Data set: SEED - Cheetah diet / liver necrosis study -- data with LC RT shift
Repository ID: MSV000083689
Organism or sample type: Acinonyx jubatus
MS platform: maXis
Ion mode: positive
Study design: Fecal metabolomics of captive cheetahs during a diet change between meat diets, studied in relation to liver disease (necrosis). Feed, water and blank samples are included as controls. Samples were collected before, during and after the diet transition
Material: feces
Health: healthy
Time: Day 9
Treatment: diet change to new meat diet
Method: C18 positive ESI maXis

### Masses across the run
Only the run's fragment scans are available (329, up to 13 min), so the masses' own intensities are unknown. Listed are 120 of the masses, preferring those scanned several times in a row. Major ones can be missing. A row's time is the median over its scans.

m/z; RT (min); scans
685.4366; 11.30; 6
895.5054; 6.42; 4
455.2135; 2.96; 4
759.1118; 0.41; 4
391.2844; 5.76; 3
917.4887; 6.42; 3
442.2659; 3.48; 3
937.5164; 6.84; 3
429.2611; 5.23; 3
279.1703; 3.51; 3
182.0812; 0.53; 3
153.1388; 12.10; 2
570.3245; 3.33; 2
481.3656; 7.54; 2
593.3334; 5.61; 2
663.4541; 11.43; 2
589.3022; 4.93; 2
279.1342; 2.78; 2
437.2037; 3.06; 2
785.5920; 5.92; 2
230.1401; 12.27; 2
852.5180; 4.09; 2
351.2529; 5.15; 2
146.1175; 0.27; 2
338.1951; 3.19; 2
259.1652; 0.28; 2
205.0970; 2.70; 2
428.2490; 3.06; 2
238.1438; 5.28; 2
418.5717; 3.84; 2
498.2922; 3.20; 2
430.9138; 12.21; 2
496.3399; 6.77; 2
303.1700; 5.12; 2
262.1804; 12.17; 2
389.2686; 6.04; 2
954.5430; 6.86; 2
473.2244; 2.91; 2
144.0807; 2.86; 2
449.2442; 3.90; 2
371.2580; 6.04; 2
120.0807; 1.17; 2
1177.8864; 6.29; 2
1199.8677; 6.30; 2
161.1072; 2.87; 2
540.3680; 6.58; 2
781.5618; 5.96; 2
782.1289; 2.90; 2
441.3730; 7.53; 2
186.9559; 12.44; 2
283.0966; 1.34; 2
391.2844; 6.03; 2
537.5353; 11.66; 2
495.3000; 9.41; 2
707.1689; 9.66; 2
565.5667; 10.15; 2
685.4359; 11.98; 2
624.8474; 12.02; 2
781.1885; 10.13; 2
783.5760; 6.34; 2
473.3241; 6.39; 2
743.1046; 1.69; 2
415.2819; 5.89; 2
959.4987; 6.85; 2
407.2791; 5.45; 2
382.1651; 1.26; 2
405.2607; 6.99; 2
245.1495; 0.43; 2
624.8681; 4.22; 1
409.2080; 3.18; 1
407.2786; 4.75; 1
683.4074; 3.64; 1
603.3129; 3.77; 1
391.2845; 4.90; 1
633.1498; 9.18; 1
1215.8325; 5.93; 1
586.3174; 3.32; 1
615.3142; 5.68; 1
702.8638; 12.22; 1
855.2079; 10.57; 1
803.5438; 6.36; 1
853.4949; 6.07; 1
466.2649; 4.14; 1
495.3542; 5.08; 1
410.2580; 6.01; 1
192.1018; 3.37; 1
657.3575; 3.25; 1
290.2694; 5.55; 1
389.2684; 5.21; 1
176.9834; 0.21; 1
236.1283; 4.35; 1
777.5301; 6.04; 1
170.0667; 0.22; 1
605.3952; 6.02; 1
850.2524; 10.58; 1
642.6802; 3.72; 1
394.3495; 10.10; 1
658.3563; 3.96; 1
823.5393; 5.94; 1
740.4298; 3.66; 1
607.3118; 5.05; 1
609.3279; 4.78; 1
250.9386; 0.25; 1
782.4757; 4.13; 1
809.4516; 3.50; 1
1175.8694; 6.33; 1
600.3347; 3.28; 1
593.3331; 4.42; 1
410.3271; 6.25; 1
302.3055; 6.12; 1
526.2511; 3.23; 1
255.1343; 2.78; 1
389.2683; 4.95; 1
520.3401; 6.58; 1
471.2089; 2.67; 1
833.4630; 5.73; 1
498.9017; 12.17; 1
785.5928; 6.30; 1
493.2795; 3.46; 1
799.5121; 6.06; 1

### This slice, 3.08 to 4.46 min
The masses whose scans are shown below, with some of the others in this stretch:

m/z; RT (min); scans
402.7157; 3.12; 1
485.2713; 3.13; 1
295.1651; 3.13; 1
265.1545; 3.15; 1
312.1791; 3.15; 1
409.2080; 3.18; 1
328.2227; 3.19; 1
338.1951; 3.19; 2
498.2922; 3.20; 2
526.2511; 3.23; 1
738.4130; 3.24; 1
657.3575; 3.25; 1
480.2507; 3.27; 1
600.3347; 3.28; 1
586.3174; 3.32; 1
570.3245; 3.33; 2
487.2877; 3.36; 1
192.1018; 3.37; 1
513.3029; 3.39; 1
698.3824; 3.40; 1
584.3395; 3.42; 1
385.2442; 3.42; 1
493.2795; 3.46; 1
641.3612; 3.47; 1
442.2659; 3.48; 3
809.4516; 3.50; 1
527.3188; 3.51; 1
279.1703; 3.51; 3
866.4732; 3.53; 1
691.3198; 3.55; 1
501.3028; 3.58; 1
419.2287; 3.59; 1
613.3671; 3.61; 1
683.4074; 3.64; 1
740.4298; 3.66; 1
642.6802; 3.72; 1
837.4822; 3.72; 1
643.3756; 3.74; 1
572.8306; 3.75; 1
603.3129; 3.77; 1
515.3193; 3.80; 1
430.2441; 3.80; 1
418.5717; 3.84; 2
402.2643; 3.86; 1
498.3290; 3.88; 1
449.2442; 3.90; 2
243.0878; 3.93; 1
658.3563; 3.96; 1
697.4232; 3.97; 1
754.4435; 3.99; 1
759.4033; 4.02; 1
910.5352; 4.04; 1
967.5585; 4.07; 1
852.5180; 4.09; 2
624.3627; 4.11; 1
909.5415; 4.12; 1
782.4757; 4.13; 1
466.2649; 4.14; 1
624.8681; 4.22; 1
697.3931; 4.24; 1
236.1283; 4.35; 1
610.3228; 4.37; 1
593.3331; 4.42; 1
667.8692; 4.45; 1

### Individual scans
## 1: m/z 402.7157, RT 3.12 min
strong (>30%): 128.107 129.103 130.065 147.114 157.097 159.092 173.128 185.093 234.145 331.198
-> Fragments with one fitting formula: 173.128 C8H17N2O2+, 159.092 C10H11N2+, 157.097 C7H13N2O2+, 130.065 C9H8N+, 129.103 C6H13N2O+, 128.107 C7H14NO+.

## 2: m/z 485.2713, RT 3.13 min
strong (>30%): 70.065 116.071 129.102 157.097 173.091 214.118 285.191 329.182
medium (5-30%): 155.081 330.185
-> Tentative composition C21H37N6O7+. This scan alone may not settle the call. (p = 0.73).
Assigned peaks:
- 70.065: C4H8N+
- 116.071: C5H10NO2+
- 129.102: C6H13N2O+
- 155.081: C7H11N2O2+
- 157.097: C7H13N2O2+
- 214.118: C9H16N3O3+
- 285.191: C13H25N4O3+
- 329.182: C14H25N4O5+

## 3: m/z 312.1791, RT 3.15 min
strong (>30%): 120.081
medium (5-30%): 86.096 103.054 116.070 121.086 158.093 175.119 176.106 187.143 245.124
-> Fragments with one fitting formula: 120.081 C8H10N+, 116.070 C5H10NO2+, 103.054 C8H7+, 86.096 C5H12N+.

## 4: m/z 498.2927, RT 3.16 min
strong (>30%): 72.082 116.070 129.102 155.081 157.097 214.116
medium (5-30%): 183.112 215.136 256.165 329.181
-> C23H40N5O7+; most likely C23H39N5O7 as [M+H]+. No structure assigned. This scan alone may not settle the call. (p = 0.70).
Assigned peaks:
- 116.070: C5H10NO2+
- 129.102: C6H13N2O+
- 155.081: C7H11N2O2+
- 157.097: C7H13N2O2+
- 183.112: C9H15N2O2+
- 256.165: C12H22N3O3+
- 329.181: C14H25N4O5+

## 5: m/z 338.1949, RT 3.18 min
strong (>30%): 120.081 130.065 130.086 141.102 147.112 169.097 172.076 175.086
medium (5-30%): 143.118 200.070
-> Fragments with one fitting formula: 147.112 C6H15N2O2+, 143.118 C7H15N2O+, 141.102 C7H13N2O+, 130.086 C6H12NO2+, 130.065 C9H8N+, 120.081 C8H10N+.

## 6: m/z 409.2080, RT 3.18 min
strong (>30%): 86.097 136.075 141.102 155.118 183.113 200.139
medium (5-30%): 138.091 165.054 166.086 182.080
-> Tentatively Asn-Leu-Tyr, CC(C)CC(NC(=O)C(N)CC(N)=O)C(=O)NC(Cc1ccc(O)cc1)C(=O)O or a related isomer (C19H28N4O6, [M+H]+). (p = 0.52).
Assigned peaks:
- 86.097: C5H12N+
- 136.075: C8H10NO+
- 138.091: C8H12NO+
- 141.102: C7H13N2O+
- 155.118: C8H15N2O+
- 165.054: C9H9O3+
- 166.086: C9H12NO2+
- 182.080: C7H10N4O2+•
- 183.113: C9H15N2O2+
- 200.139: C9H18N3O2+
Chance of each structure for C19H28N4O6 [M+H]+:
- Asn-Leu-Tyr, CC(C)CC(NC(=O)C(N)CC(N)=O)C(=O)NC(Cc1ccc(O)cc1)C(=O)O: 0.42
- Asn-Ile-Tyr, CCC(C)C(NC(=O)C(N)CC(N)=O)C(=O)NC(Cc1ccc(O)cc1)C(=O)O: 0.10
- not listed: 0.48

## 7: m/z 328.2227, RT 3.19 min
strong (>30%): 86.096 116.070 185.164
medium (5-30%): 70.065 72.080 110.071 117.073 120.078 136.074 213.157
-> C16H30N3O4+; most likely C16H29N3O4 as [M+H]+. No structure assigned. (p = 0.96).
Assigned peaks:
- 70.065: C4H8N+
- 72.080: C4H10N+
- 86.096: C5H12N+
- 110.071: C5H8N3+
- 116.070: C5H10NO2+
- 185.164: C10H21N2O+
Chance of each structure for C16H29N3O4 [M+H]+:
- Ile-Val-Pro, CCC(C)C(N)C(=O)NC(C(=O)N1CCCC1C(=O)O)C(C)C: 0.10
- Val-Ile-Pro, CCC(C)C(NC(=O)C(N)C(C)C)C(=O)N1CCCC1C(=O)O: 0.08
- Leu-Val-Pro, CC(C)CC(N)C(=O)NC(C(=O)N1CCCC1C(=O)O)C(C)C: 0.06
- Val-Leu-Pro, CC(C)CC(NC(=O)C(N)C(C)C)C(=O)N1CCCC1C(=O)O: 0.04
- not listed: 0.72

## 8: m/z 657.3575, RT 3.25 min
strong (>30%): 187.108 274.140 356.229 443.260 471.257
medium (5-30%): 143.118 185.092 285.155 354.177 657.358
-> Fragments with one fitting formula: 143.118 C7H15N2O+.

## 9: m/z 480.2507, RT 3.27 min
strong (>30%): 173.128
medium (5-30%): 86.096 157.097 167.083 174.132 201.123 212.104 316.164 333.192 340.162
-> Fragments with one fitting formula: 173.128 C8H17N2O2+, 86.096 C5H12N+.

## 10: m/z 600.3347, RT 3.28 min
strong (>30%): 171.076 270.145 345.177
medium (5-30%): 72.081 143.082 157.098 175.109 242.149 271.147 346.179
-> C26H46N7O9+; most likely C26H45N7O9 as [M+H]+. No structure assigned. (p = 0.80).
Assigned peaks:
- 72.081: C4H10N+
- 143.082: C6H11N2O2+
- 157.098: C7H13N2O2+
- 171.076: C7H11N2O3+
- 175.109: C7H15N2O3+
- 242.149: C11H20N3O3+
- 270.145: C12H20N3O4+
- 345.177: C14H25N4O6+

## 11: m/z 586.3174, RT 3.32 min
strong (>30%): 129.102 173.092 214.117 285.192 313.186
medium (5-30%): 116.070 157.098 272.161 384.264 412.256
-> Fragments with one fitting formula: 173.092 C7H13N2O3+.

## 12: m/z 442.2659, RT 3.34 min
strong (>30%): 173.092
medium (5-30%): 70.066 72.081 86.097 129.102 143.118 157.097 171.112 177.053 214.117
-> C20H36N5O6+; most likely C20H35N5O6 as [M+H]+. No structure assigned. (p = 0.94). Likely class: Polypeptides.
Assigned peaks:
- 70.066: C4H8N+
- 72.081: C4H10N+
- 86.097: C5H12N+
- 129.102: C6H13N2O+
- 143.118: C7H15N2O+
- 157.097: C7H13N2O2+
- 171.112: C8H15N2O2+
- 173.092: C7H13N2O3+
- 177.053: C8H7N3O2+•

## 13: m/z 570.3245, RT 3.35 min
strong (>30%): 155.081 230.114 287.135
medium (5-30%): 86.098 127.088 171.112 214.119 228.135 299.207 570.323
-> C25H44N7O8+; most likely C25H43N7O8 as [M+H]+. No structure assigned. (p = 0.87). Likely class: Polypeptides.
Assigned peaks:
- 155.081: C7H11N2O2+
- 214.119: C9H16N3O3+
- 228.135: C10H18N3O3+
- 287.135: C11H19N4O5+
- 299.207: C14H27N4O3+
- 570.323: C25H44N7O8+ (precursor)

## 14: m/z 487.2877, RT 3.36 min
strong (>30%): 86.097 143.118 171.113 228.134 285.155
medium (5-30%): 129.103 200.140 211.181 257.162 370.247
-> C21H39N6O7+; most likely C21H38N6O7 as [M+H]+. No structure assigned. (p = 0.85).
Assigned peaks:
- 86.097: C5H12N+
- 129.103: C6H13N2O+
- 143.118: C7H15N2O+
- 171.113: C8H15N2O2+
- 200.140: C9H18N3O2+
- 211.181: C12H23N2O+
- 228.134: C10H18N3O3+
- 257.162: C11H21N4O3+
- 285.155: C12H21N4O4+

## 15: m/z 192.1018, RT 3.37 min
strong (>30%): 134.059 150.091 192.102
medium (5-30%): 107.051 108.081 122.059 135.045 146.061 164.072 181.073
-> Ion formula C11H14NO2+; adduct and structure open. This scan alone may not settle the call. (p = 0.98).
Assigned peaks:
- 108.081: C7H10N+ (C4H4O2 lost)
- 122.059: C7H8NO+ (C4H6O lost)
- 134.059: C8H8NO+ (C3H6O lost)
- 135.045: C8H7O2+ (C3H7N lost)
- 146.061: C9H8NO+ (C2H6O lost)
- 150.091: C9H12NO+ (C2H2O lost)
- 192.102: C11H14NO2+ (precursor)

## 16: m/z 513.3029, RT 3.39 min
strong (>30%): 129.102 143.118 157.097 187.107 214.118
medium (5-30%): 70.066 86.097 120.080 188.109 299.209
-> Tentative composition C23H41N6O7+. This ion alone may not settle the call. (p = 0.58).
Assigned peaks:
- 70.066: C4H8N+
- 86.097: C5H12N+
- 120.080: C8H10N+
- 129.102: C6H13N2O+
- 143.118: C7H15N2O+
- 157.097: C7H13N2O2+
- 187.107: C8H15N2O3+
- 214.118: C9H16N3O3+
- 299.209: C14H27N4O3+

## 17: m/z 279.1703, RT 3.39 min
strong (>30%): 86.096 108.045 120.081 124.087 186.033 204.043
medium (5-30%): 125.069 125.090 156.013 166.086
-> Tentatively H-Ile-Phe, CCC(C)C(N)C(=O)NC(Cc1ccccc1)C(=O)O or a related isomer (C15H22N2O3, [M+H]+). (p = 0.57).
Assigned peaks:
- 86.096: C5H12N+
- 108.045: C6H6NO+
- 120.081: C8H10N+
- 166.086: C9H12NO2+
Chance of each structure for C15H22N2O3 [M+H]+:
- H-Ile-Phe, CCC(C)C(N)C(=O)NC(Cc1ccccc1)C(=O)O: 0.27
- H-Leu-Phe-OH, CC(C)CC(N)C(=O)NC(Cc1ccccc1)C(=O)O: 0.07
- not listed: 0.66

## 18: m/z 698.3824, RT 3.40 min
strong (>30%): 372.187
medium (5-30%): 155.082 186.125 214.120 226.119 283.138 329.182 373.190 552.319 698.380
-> Not annotated.

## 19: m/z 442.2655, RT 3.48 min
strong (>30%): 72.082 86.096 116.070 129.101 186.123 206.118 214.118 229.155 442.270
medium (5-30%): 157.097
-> C20H36N5O6+; most likely C20H35N5O6 as [M+H]+. No structure assigned. (p = 0.96). Likely class: Polypeptides.
Assigned peaks:
- 86.096: C5H12N+
- 116.070: C5H10NO2+
- 157.097: C7H13N2O2+
- 186.123: C8H16N3O2+
- 206.118: C12H16NO2+
- 214.118: C9H16N3O3+
- 229.155: C11H21N2O3+
- 442.270: C20H36N5O6+ (precursor)

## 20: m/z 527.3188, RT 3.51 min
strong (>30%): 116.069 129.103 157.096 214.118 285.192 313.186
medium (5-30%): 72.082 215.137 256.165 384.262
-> C24H43N6O7+; most likely C24H42N6O7 as [M+H]+. No structure assigned. (p = 0.87).
Assigned peaks:
- 129.103: C6H13N2O+
- 214.118: C9H16N3O3+
- 256.165: C12H22N3O3+
- 285.192: C13H25N4O3+
- 313.186: C14H25N4O4+
Chance of each structure for C24H42N6O7 [M+H]+:
- CC(C)C(NC(=O)CN)C(=O)NCC(=O)NC(C(=O)NC(C(=O)N1CCCC1C(=O)O)C(C)C)C(C)C (in silico): 0.15
- not listed: 0.85

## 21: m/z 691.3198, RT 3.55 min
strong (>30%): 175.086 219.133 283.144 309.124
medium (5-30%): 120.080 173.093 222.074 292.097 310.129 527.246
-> Tentative composition C33H47N4O12+. (p = 0.71).
Assigned peaks:
- 120.080: C8H10N+
- 173.093: C7H13N2O3+
- 175.086: C10H11N2O+
- 219.133: C9H19N2O4+
- 283.144: C17H19N2O2+
- 292.097: C18H14NO3+
- 309.124: C18H17N2O3+

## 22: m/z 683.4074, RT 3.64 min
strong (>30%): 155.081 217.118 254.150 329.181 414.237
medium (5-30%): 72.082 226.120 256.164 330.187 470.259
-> C31H55N8O9+; most likely C31H54N8O9 as [M+H]+. No structure assigned. This scan alone may not settle the call. (p = 0.73).
Assigned peaks:
- 155.081: C7H11N2O2+
- 217.118: C9H17N2O4+
- 226.120: C12H18O4+•
- 254.150: C12H20N3O3+
- 256.164: C10H20N6O2+•

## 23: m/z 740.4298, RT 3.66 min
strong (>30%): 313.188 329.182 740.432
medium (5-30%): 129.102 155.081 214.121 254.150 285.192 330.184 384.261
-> Fragments with one fitting formula: 129.102 C6H13N2O+. Candidate ion formulas, none certain: C35H63N3NaO12+, score 0.49.

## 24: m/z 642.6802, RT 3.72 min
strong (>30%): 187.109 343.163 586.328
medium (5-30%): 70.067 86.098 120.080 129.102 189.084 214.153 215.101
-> Fragments with one fitting formula: 129.102 C6H13N2O+, 120.080 C8H10N+.

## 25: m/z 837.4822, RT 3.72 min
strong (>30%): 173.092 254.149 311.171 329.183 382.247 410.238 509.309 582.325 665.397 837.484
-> C38H65N10O11+; most likely C38H64N10O11 as [M+H]+. No structure assigned. (p = 0.90). Likely class: Polypeptides.
Assigned peaks:
- 173.092: C7H13N2O3+
- 254.149: C12H20N3O3+
- 311.171: C14H23N4O4+
- 329.183: C15H21N8O+
- 582.325: C26H44N7O8+
- 665.397: C31H53N8O8+
- 837.484: C38H65N10O11+ (precursor)
Chance of each structure for C38H64N10O11 [M+H]+:
- CC(C)C(N)C(=O)N1CCCC1C(=O)NCC(=O)NC(C(=O)NCC(=O)NC(C(=O)N1CCCC1C(=O)NCC(=O)NC(C(=O)NCC(=O)O)C(C)C)C(C)C)C(C)C: 0.46
- not listed: 0.54

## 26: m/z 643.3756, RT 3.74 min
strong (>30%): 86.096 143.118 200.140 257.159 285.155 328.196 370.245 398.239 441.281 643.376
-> Fragments with one fitting formula: 143.118 C7H15N2O+, 86.096 C5H12N+.

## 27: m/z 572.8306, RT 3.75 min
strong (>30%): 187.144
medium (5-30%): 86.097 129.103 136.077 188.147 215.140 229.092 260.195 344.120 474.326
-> Fragments with one fitting formula: 86.097 C5H12N+.

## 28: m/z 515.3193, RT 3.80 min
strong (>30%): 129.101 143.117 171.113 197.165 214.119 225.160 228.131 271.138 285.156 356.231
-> Tentative composition C23H43N6O7+. (p = 0.54).
Assigned peaks:
- 129.101: C6H13N2O+
- 143.117: C7H15N2O+
- 171.113: C8H15N2O2+
- 197.165: C11H21N2O+
- 214.119: C9H16N3O3+
- 225.160: C12H21N2O2+
- 285.156: C12H21N4O4+
- 356.231: C18H32N2O5+•

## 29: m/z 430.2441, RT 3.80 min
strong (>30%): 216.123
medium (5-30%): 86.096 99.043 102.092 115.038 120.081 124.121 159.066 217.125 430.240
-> Tentative composition C21H36NO8+. This scan alone may not settle the call. (p = 0.65).
Assigned peaks:
- 86.096: C5H12N+
- 102.092: C5H12NO+
- 115.038: C5H7O3+
- 120.081: C8H10N+
- 159.066: C7H11O4+
- 216.123: C10H18NO4+
- 430.240: C21H36NO8+ (precursor)
Chance of each structure for C21H35NO8 [M+H]+:
- COC(=O)CCC(=O)OCCN1C(C)(C)CC(OC(=O)CCC(=O)OC)CC1(C)C: 0.27
- CC1(C)CC(OC(=O)CCCC(=O)O)CC(C)(C)N1CCOC(=O)CCCC(=O)O (in silico): 0.03
- not listed: 0.70

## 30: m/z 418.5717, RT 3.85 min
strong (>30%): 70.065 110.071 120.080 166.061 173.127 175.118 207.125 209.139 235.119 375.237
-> Fragments with one fitting formula: 120.080 C8H10N+, 110.071 C5H8N3+, 70.065 C4H8N+.

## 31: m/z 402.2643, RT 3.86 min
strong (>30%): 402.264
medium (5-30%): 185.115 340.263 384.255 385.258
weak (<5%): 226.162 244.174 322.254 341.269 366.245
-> Tentative composition C24H36NO4+. This scan alone may not settle the call.

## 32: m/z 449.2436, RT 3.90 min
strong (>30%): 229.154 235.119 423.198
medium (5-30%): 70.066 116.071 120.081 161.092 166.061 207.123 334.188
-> Probably not a sample metabolite as such: magnesium adduct ion, MgC17H37N4O8+. (p = 0.81)

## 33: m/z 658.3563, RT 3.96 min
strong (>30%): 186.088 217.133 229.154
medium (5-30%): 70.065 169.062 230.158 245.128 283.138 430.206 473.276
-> Fragments with one fitting formula: 70.065 C4H8N+.

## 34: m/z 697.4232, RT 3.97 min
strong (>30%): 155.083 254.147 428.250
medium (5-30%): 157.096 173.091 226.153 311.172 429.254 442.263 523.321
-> No confident match or formula.

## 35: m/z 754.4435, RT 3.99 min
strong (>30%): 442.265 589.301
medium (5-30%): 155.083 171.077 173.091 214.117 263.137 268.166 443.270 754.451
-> Fragments with one fitting formula: 171.077 C7H11N2O3+.

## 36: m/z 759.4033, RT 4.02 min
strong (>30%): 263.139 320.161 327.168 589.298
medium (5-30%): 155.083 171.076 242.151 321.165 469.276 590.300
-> C36H55N8O10+; most likely C36H54N8O10 as [M+H]+. No structure assigned. (p = 0.78).
Assigned peaks:
- 171.076: C7H11N2O3+
- 242.151: C11H20N3O3+
- 263.139: C14H19N2O3+
- 327.168: C15H19N8O+

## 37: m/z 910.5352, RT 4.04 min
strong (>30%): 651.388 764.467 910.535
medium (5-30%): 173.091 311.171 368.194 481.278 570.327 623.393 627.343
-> No confident match or formula.

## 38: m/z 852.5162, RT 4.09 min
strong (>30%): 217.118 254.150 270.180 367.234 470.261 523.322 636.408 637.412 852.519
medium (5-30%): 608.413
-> Tentatively CC(C)CC(NC(=O)C(NC(=O)C1CCCN1C(=O)C(C)NC(=O)C(NC(=O)CNC(=O)C1CCCN1C(=O)C(N)C(C)C)C(C)C)C(C)O)C(=O)NC(C(=O)O)C(C)C or a related isomer (C40H69N9O11, [M+H]+). (p = 0.51).
Assigned peaks:
- 217.118: C9H17N2O4+
- 254.150: C12H20N3O3+
- 270.180: C11H22N6O2+•
- 852.519: C40H70N9O11+ (precursor)

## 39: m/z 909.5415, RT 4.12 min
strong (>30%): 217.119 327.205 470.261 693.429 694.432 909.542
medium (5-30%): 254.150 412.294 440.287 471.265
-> Tentative composition C42H73N10O12+. (p = 0.65).
Assigned peaks:
- 254.150: C12H20N3O3+
- 412.294: C21H34N9+
- 909.542: C42H73N10O12+ (precursor)

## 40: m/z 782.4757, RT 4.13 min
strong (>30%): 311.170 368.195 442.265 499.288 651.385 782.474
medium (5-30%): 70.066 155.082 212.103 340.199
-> Fragments with one fitting formula: 155.082 C7H11N2O2+.

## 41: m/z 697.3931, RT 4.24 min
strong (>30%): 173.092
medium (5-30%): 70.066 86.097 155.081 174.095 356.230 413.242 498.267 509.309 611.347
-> Fragments with one fitting formula: 173.092 C7H13N2O3+, 86.097 C5H12N+.

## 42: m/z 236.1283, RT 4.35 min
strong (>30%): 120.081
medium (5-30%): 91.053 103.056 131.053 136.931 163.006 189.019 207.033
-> Probably not a sample metabolite as such: calcium adduct ion, CaC8H21N4Na+. This scan alone may not settle the call. (p = 0.80)

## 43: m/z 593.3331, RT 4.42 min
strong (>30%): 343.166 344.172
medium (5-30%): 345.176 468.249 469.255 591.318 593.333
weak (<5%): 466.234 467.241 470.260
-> C33H45N4O6+; most likely C33H44N4O6 as [M+H]+. No structure assigned. (p = 0.88).
Assigned peaks:
- 343.166: C19H23N2O4+
- 344.172: C19H24N2O4+•
- 466.234: C26H32N3O5+
- 468.249: C26H34N3O5+
- 469.255: C26H35N3O5+•
- 593.333: C33H45N4O6+ (precursor)
Chance of each structure for C33H44N4O6 [M+H]+:
- CCC1=C(C)C(=O)NC1CC1=NC(=Cc2[nH]c(CC3NC(=O)C(CC)C3C)c(C)c2CCC(=O)O)C(CCC(=O)O)=C1C (in silico): 0.12
- CCC=C(C)C(Cc1[nH]c(C=C2N=C(CC3NC(=O)C(C)=C3CC)C(C)=C2CCC(=O)O)c(CCC(=O)O)c1C)NC=O: 0.04
- not listed: 0.84

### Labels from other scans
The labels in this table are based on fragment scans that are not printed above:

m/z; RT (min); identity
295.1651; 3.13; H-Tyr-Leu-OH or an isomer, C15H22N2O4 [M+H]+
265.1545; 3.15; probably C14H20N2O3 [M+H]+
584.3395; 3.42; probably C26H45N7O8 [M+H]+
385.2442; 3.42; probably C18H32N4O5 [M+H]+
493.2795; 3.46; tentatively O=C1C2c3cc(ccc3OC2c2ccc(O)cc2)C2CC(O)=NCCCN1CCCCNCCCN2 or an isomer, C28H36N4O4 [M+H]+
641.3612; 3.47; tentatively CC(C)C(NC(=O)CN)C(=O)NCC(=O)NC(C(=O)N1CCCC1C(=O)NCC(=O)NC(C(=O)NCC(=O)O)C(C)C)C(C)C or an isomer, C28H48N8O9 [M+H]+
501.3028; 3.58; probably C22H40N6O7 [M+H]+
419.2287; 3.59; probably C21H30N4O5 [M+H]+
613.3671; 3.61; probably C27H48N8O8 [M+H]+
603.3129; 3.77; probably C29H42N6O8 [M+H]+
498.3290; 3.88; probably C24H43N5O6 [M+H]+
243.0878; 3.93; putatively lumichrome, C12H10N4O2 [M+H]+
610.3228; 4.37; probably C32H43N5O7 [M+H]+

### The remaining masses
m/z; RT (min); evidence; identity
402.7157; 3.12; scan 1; unknown
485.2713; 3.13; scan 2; tentatively C21H37N6O7+
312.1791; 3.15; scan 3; unknown
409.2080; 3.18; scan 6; tentatively Asn-Leu-Tyr or an isomer, C19H28N4O6 [M+H]+
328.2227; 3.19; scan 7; probably C16H29N3O4 [M+H]+
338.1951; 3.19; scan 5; unknown
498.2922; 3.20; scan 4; probably C23H39N5O7 [M+H]+
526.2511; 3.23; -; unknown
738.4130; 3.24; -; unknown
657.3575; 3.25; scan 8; unknown
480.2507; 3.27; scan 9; unknown
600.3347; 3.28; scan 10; probably C26H45N7O9 [M+H]+
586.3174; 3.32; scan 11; unknown
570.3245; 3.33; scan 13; probably C25H43N7O8 [M+H]+
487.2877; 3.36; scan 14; probably C21H38N6O7 [M+H]+
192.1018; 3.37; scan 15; probably C11H14NO2+
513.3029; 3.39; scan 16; tentatively C23H41N6O7+
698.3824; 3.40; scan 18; unknown
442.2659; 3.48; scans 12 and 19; probably C20H35N5O6 [M+H]+
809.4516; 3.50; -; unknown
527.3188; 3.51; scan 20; probably C24H42N6O7 [M+H]+
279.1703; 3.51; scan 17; tentatively H-Ile-Phe or an isomer, C15H22N2O3 [M+H]+
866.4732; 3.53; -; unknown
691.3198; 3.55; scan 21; tentatively C33H47N4O12+
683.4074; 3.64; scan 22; probably C31H54N8O9 [M+H]+
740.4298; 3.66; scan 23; unknown
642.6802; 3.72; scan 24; unknown
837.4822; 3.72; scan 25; probably C38H64N10O11 [M+H]+
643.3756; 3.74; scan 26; unknown
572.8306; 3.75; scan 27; unknown
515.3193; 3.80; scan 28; tentatively C23H43N6O7+
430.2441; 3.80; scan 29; tentatively C21H36NO8+
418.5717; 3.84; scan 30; unknown
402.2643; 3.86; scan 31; tentatively C24H36NO4+
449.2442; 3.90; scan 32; probably a magnesium adduct ion
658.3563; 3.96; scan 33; unknown
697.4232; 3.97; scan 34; unknown
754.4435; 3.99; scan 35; unknown
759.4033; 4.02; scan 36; probably C36H54N8O10 [M+H]+
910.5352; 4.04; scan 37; unknown
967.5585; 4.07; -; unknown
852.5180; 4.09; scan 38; tentatively CC(C)CC(NC(=O)C(NC(=O)C1CCCN1C(=O)C(C)NC(=O)C(NC(=O)CNC(=O)C1CCCN1C(=O)C(N)C(C)C)C(C)C)C(C)O)C(=O)NC(C(=O)O)C(C)C or an isomer, C40H69N9O11 [M+H]+
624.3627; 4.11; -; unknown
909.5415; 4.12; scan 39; tentatively C42H73N10O12+
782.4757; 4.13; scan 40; unknown
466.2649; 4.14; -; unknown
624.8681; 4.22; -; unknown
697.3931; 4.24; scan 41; unknown
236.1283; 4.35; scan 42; probably a calcium adduct ion
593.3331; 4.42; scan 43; probably C33H44N4O6 [M+H]+
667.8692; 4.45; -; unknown